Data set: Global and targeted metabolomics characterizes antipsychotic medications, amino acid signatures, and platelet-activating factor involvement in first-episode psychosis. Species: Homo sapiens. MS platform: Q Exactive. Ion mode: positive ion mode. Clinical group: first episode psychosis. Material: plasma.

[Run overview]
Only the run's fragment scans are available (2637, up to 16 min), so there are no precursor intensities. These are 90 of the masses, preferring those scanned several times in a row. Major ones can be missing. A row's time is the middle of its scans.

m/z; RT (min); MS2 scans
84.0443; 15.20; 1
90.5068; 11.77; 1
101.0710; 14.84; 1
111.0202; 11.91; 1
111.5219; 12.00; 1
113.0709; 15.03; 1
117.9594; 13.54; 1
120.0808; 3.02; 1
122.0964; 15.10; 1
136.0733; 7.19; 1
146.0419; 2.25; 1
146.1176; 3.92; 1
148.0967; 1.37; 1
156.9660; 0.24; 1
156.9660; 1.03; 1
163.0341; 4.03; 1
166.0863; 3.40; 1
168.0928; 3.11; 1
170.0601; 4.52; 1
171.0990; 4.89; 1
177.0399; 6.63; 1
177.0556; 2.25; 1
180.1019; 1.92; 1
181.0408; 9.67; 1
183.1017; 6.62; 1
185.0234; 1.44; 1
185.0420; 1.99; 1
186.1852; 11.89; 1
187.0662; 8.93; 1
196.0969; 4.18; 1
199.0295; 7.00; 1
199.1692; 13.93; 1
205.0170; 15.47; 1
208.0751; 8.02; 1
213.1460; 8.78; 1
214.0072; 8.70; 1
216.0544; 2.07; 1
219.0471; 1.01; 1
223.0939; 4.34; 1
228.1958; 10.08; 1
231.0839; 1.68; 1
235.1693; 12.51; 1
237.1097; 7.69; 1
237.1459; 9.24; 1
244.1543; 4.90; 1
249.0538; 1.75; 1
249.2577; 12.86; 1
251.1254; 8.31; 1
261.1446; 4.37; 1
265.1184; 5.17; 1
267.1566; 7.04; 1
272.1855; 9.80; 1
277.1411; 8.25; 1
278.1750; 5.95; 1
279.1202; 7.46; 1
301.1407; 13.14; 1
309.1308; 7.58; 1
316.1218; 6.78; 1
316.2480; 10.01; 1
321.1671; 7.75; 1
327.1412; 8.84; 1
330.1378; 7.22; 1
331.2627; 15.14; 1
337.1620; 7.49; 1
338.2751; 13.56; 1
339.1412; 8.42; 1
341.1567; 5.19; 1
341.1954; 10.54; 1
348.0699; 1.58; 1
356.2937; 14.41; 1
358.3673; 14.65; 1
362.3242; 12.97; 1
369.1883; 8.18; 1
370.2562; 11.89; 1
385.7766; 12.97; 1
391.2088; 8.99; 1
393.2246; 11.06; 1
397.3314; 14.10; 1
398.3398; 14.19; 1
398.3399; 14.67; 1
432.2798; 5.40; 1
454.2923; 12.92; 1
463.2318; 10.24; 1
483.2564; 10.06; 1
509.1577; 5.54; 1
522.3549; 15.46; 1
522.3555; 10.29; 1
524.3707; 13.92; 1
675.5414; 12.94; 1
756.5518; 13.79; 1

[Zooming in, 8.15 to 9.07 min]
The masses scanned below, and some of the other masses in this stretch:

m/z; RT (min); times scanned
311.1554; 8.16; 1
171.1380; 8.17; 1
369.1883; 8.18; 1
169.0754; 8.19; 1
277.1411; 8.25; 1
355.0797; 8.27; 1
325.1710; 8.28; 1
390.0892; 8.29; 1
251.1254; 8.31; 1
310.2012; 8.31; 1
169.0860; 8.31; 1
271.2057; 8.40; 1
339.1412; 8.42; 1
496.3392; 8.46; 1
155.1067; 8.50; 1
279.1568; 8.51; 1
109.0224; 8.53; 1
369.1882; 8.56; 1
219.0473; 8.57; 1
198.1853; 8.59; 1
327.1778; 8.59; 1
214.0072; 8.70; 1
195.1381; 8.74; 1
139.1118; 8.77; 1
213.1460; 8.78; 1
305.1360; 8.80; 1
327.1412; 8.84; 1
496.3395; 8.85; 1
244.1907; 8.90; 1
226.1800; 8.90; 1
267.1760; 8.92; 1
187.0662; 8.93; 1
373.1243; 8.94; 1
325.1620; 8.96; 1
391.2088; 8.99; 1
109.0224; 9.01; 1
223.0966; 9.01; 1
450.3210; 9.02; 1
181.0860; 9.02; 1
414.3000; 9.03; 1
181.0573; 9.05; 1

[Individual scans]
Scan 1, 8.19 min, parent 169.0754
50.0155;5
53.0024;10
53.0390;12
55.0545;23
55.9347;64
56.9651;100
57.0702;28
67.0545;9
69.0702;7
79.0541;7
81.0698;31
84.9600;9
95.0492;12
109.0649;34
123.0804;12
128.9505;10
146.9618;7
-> Fragments with one fitting formula: 79.0541 C6H7+, 67.0545 C5H7+, 57.0702 C4H9+, 53.0390 C4H5+. No formula scored well. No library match.

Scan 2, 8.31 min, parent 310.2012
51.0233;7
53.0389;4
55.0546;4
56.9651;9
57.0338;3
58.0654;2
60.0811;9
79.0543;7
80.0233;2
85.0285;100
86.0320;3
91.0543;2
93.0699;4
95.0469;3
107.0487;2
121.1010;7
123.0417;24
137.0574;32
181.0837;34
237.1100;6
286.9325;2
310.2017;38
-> The ion is C17H28NO4+. (p = 0.99).
Assigned peaks: 310.2017: C17H28NO4+ precursor | 121.1010: C9H13+ | 85.0285: C4H5O2+ | 79.0543: C6H7+ | 60.0811: C3H10N+ | 51.0233: C4H3+

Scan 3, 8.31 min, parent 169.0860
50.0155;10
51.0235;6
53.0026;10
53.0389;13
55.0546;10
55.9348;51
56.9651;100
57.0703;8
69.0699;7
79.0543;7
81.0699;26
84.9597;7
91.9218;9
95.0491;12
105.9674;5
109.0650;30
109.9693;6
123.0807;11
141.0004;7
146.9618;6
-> C9H13O3+; most likely C9H12O3 as [M+H]+. No structure assigned. Much of the strong signal is not assigned to this ion.

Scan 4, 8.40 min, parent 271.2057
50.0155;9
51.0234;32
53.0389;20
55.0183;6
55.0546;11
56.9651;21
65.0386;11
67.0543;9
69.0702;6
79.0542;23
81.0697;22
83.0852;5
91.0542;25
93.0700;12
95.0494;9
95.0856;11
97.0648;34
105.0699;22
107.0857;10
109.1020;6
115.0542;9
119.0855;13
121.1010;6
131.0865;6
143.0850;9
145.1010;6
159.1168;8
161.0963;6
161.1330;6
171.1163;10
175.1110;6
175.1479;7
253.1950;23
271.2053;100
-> The ion is C19H27O+. (p = 1.00). Class: Steroids and steroid derivatives.
Assigned peaks: 271.2053: C19H27O+ precursor | 253.1950: C19H25+ | 175.1479: C13H19+ | 175.1110: C12H15O+ | 171.1163: C13H15+ | 161.1330: C12H17+ | 161.0963: C11H13O+ | 159.1168: C12H15+ | 145.1010: C11H13+ | 143.0850: C11H11+ | 131.0865: C10H11+ | 121.1010: C9H13+ | 119.0855: C9H11+ | 115.0542: C9H7+ | 109.1020: C8H13+ | 107.0857: C8H11+ | 105.0699: C8H9+ | 97.0648: C6H9O+ | 95.0856: C7H11+ | 95.0494: C6H7O+ | 93.0700: C7H9+ | 91.0542: C7H7+ | 83.0852: C6H11+ | 81.0697: C6H9+ | 79.0542: C6H7+ | 69.0702: C5H9+ | 67.0543: C5H7+ | 65.0386: C5H5+ | 55.0546: C4H7+ | 55.0183: C3H3O+ | 53.0389: C4H5+ | 51.0234: C4H3+ | 50.0155: C4H2+•
Chance of each structure for C19H26O [M+H]+: 0.26 CC12CCC3C(C=CC4=CCCCC43C)C1CCC2=O | 0.74 not listed

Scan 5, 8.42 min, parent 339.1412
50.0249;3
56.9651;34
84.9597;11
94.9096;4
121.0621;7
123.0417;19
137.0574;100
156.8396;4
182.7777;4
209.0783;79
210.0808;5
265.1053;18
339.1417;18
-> C15H24NaO7+; most likely C15H24O7 as [M+Na]+. No structure assigned. (p = 0.90).
Assigned peaks: 339.1417: C15H24NaO7+ precursor | 265.1053: C12H18NaO5+ | 209.0783: C9H14NaO4+ | 137.0574: C6H10NaO2+ | 123.0417: C5H8NaO2+ | 121.0621: C6H10NaO+

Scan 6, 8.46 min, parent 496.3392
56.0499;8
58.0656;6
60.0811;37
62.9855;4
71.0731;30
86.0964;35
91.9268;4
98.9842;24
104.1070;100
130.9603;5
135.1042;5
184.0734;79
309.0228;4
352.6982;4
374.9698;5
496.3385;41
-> Lipid: LPC 16:0 (C24H50NO7P, [M+H]+).
Assigned peaks: 496.3385: C24H51NO7P+ precursor | 184.0734: C5H15NO4P+ | 104.1070: C5H14NO+ | 98.9842: H4O4P+ | 86.0964: C5H12N+ | 60.0811: C3H10N+ | 58.0656: C3H8N+ | 56.0499: C3H6N+

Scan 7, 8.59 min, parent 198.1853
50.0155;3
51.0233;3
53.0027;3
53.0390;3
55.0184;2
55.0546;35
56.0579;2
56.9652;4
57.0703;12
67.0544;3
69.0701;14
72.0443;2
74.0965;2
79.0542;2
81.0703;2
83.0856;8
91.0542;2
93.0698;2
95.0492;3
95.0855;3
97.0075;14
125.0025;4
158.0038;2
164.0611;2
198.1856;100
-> The ion is C12H24NO+. (p = 1.00).
Assigned peaks: 198.1856: C12H24NO+ precursor | 95.0855: C7H11+ | 95.0492: C6H7O+ | 93.0698: C7H9+ | 91.0542: C7H7+ | 83.0856: C6H11+ | 81.0703: C6H9+ | 79.0542: C6H7+ | 74.0965: C4H12N+ | 72.0443: C3H6NO+ | 69.0701: C5H9+ | 67.0544: C5H7+ | 57.0703: C4H9+ | 55.0546: C4H7+ | 55.0184: C3H3O+ | 53.0390: C4H5+ | 53.0027: C3HO+ | 51.0233: C4H3+

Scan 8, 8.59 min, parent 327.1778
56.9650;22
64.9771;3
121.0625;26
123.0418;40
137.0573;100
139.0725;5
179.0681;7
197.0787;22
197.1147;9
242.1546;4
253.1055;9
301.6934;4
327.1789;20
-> Formula candidates: C15H28NaO6+, score 0.14. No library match.

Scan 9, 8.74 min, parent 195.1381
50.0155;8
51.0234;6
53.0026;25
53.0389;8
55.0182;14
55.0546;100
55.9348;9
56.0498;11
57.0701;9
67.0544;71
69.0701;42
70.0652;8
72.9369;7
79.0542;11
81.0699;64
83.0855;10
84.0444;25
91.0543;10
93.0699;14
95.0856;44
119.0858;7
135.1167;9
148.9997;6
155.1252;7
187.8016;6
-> The ion is C12H19O2+. (p = 1.00).
Assigned peaks: 135.1167: C10H15+ | 119.0858: C9H11+ | 95.0856: C7H11+ | 93.0699: C7H9+ | 91.0543: C7H7+ | 83.0855: C6H11+ | 81.0699: C6H9+ | 79.0542: C6H7+ | 69.0701: C5H9+ | 67.0544: C5H7+ | 57.0701: C4H9+ | 55.0546: C4H7+ | 55.0182: C3H3O+ | 53.0389: C4H5+ | 53.0026: C3HO+ | 51.0234: C4H3+

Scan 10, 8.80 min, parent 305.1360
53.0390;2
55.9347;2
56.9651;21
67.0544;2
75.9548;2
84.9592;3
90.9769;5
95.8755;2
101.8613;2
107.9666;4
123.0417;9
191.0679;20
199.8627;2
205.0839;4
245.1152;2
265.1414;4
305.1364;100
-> Tentative composition C15H22NaO5+. (p = 0.76).
Assigned peaks: 305.1364: C15H22NaO5+ precursor | 245.1152: C13H18NaO3+ | 205.0839: C10H14NaO3+ | 191.0679: C9H12NaO3+ | 123.0417: C5H8NaO2+ | 67.0544: C5H7+ | 53.0390: C4H5+

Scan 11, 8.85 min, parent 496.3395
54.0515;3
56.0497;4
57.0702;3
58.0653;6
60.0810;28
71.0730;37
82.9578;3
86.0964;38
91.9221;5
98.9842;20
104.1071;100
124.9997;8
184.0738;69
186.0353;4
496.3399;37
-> Level 3: LPC 16:0 | C24H50NO7P | [M+H]+.
Assigned peaks: 496.3399: C24H51NO7P+ precursor | 184.0738: C5H15NO4P+ | 124.9997: C2H6O4P+ | 104.1071: C5H14NO+ | 98.9842: H4O4P+ | 86.0964: C5H12N+ | 60.0810: C3H10N+ | 58.0653: C3H8N+

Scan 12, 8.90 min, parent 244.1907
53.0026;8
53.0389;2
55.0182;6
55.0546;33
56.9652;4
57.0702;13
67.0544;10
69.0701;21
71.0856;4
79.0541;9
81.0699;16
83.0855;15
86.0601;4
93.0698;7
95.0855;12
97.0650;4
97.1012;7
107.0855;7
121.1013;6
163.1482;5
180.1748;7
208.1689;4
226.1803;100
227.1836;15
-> C13H26NO3+; most likely C13H25NO3 as [M+H]+. No structure assigned. (p = 0.99).
Assigned peaks: 226.1803: C13H24NO2+ | 208.1689: C13H22NO+ | 180.1748: C12H22N+ | 163.1482: C12H19+ | 121.1013: C9H13+ | 107.0855: C8H11+ | 97.1012: C7H13+ | 95.0855: C7H11+ | 93.0698: C7H9+ | 83.0855: C6H11+ | 81.0699: C6H9+ | 79.0541: C6H7+ | 69.0701: C5H9+ | 67.0544: C5H7+ | 57.0702: C4H9+ | 55.0546: C4H7+ | 55.0182: C3H3O+ | 53.0026: C3HO+

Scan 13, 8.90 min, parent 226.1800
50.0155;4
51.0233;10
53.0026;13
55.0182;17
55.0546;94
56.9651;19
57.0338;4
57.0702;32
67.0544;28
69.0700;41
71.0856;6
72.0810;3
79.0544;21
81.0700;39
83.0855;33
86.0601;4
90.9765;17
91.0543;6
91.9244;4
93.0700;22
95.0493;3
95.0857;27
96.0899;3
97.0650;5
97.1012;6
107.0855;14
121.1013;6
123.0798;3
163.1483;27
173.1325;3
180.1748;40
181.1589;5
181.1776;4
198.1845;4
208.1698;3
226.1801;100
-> Elutes with scan 12, and together they fit one molecule, C13H25NO3, as [M+H]+ there and [M+H-H2O]+ here. That would make the ion C13H24NO2+.
Assigned peaks: 226.1801: C13H24NO2+ precursor | 181.1589: C12H21O+ | 180.1748: C12H22N+ | 163.1483: C12H19+ | 121.1013: C9H13+ | 107.0855: C8H11+ | 97.1012: C7H13+ | 97.0650: C6H9O+ | 95.0857: C7H11+ | 93.0700: C7H9+ | 83.0855: C6H11+ | 81.0700: C6H9+ | 79.0544: C6H7+ | 72.0810: C4H10N+ | 71.0856: C5H11+ | 69.0700: C5H9+ | 67.0544: C5H7+ | 57.0702: C4H9+ | 57.0338: C3H5O+ | 55.0546: C4H7+ | 55.0182: C3H3O+ | 53.0026: C3HO+

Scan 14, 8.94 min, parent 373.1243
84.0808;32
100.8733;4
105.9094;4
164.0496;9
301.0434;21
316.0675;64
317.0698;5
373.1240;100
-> C19H22ClN4S+; most likely C19H21ClN4S as [M+H]+. No structure assigned. (p = 0.97).
Assigned peaks: 373.1240: C19H22ClN4S+ precursor | 316.0675: C16H15ClN3S+ | 301.0434: C15H12ClN3S+• | 84.0808: C5H10N+

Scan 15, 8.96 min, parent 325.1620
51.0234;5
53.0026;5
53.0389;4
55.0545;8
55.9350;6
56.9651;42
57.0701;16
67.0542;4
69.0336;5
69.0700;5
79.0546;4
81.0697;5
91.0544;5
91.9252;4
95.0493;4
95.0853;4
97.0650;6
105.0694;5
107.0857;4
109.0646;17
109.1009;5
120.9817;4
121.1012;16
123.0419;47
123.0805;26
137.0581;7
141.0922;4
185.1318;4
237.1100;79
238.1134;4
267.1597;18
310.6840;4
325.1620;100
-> C15H26NaO6+; most likely C15H26O6 as [M+Na]+. No structure assigned. (p = 0.94).
Assigned peaks: 325.1620: C15H26NaO6+ precursor | 267.1597: C15H23O4+ | 237.1100: C11H18NaO4+ | 185.1318: C14H17+ | 137.0581: C6H10NaO2+ | 123.0805: C8H11O+ | 123.0419: C5H8NaO2+ | 121.1012: C9H13+ | 109.1009: C8H13+ | 109.0646: C7H9O+ | 107.0857: C8H11+ | 105.0694: C8H9+ | 97.0650: C6H9O+ | 95.0853: C7H11+ | 95.0493: C6H7O+ | 91.0544: C7H7+ | 81.0697: C6H9+ | 79.0546: C6H7+ | 69.0700: C5H9+ | 69.0336: C4H5O+ | 67.0542: C5H7+ | 57.0701: C4H9+ | 55.0545: C4H7+ | 53.0389: C4H5+ | 53.0026: C3HO+ | 51.0234: C4H3+

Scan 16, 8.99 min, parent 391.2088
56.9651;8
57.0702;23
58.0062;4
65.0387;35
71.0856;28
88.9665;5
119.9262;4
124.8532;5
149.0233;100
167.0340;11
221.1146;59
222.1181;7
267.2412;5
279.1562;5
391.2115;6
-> C20H32NaO6+; most likely C20H32O6 as [M+Na]+. No structure assigned. (p = 0.92).
Assigned peaks: 391.2115: C20H32NaO6+ precursor | 279.1562: C14H24NaO4+ | 221.1146: C11H18NaO3+ | 167.0340: C8H7O4+ | 149.0233: C8H5O3+ | 71.0856: C5H11+ | 65.0387: C5H5+ | 57.0702: C4H9+

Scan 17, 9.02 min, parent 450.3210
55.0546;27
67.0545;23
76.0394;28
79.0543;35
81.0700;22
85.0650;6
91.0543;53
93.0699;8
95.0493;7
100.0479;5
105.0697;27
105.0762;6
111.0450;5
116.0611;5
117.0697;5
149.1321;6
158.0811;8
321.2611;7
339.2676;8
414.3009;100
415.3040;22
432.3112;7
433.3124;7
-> The ion is C26H44NO5+. (p = 1.00).
Assigned peaks: 432.3112: C26H42NO4+ | 414.3009: C26H40NO3+ | 339.2676: C24H35O+ | 158.0811: C7H12NO3+ | 149.1321: C11H17+ | 117.0697: C9H9+ | 111.0450: C6H7O2+ | 105.0697: C8H9+ | 95.0493: C6H7O+ | 93.0699: C7H9+ | 91.0543: C7H7+ | 85.0650: C5H9O+ | 81.0700: C6H9+ | 79.0543: C6H7+ | 76.0394: C2H6NO2+ | 67.0545: C5H7+ | 55.0546: C4H7+

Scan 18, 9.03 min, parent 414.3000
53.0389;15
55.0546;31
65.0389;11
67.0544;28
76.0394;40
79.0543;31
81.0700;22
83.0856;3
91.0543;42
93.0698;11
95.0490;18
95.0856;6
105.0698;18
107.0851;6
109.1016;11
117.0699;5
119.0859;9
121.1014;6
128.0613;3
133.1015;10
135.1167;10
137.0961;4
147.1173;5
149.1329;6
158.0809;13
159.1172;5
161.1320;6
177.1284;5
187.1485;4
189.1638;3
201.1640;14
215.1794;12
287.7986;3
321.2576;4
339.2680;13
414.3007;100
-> The ion is C26H40NO3+. (p = 1.00).
Assigned peaks: 414.3007: C26H40NO3+ precursor | 339.2680: C24H35O+ | 321.2576: C24H33+ | 215.1794: C16H23+ | 201.1640: C15H21+ | 189.1638: C14H21+ | 187.1485: C14H19+ | 177.1284: C12H17O+ | 161.1320: C12H17+ | 159.1172: C12H15+ | 158.0809: C7H12NO3+ | 149.1329: C11H17+ | 147.1173: C11H15+ | 137.0961: C9H13O+ | 135.1167: C10H15+ | 133.1015: C10H13+ | 121.1014: C9H13+ | 119.0859: C9H11+ | 117.0699: C9H9+ | 109.1016: C8H13+ | 107.0851: C8H11+ | 105.0698: C8H9+ | 95.0856: C7H11+ | 95.0490: C6H7O+ | 93.0698: C7H9+ | 91.0543: C7H7+ | 83.0856: C6H11+ | 81.0700: C6H9+ | 79.0543: C6H7+ | 76.0394: C2H6NO2+ | 67.0544: C5H7+ | 65.0389: C5H5+ | 55.0546: C4H7+ | 53.0389: C4H5+

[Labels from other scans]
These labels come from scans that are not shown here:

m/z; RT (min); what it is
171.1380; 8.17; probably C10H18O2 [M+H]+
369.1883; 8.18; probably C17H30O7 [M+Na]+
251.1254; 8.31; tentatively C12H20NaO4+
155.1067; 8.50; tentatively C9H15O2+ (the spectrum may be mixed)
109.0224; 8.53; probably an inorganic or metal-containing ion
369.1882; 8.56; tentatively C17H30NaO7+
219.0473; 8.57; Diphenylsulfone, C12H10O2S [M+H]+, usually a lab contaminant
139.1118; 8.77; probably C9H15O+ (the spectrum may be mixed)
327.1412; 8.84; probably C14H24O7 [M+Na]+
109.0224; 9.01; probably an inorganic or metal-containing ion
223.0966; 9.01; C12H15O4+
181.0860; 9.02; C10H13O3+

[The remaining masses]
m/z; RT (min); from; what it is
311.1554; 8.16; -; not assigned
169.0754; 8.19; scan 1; not assigned
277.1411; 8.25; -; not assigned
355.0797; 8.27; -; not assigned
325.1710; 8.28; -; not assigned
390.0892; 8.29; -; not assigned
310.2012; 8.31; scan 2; C17H28NO4+
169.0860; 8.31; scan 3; probably C9H12O3 [M+H]+ (the spectrum may be mixed)
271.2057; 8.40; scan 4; C19H27O+
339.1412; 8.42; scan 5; probably C15H24O7 [M+Na]+
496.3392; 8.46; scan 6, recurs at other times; LPC 16:0, C24H50NO7P [M+H]+ (perhaps background, or a peak's tail)
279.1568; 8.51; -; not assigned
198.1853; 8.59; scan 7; C12H24NO+
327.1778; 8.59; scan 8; not assigned
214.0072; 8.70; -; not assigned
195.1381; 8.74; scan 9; C12H19O2+
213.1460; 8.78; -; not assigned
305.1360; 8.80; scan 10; tentatively C15H22NaO5+
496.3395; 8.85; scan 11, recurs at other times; LPC 16:0, C24H50NO7P [M+H]+ (perhaps background, or a peak's tail)
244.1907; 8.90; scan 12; probably C13H25NO3 [M+H]+
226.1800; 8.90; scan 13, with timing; probably [M+H-H2O]+ of the molecule that gives 244.1907 (C13H25NO3)
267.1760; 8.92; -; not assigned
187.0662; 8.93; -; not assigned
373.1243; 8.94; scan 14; probably C19H21ClN4S [M+H]+
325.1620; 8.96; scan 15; probably C15H26O6 [M+Na]+
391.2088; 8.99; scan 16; probably C20H32O6 [M+Na]+
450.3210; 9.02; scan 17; C26H44NO5+
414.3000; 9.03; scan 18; C26H40NO3+
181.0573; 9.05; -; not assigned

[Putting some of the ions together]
- At 8.90 min, 2 masses probably come from one molecule, C13H25NO3: 244.1907 [M+H]+ and 226.1800 [M+H-H2O]+.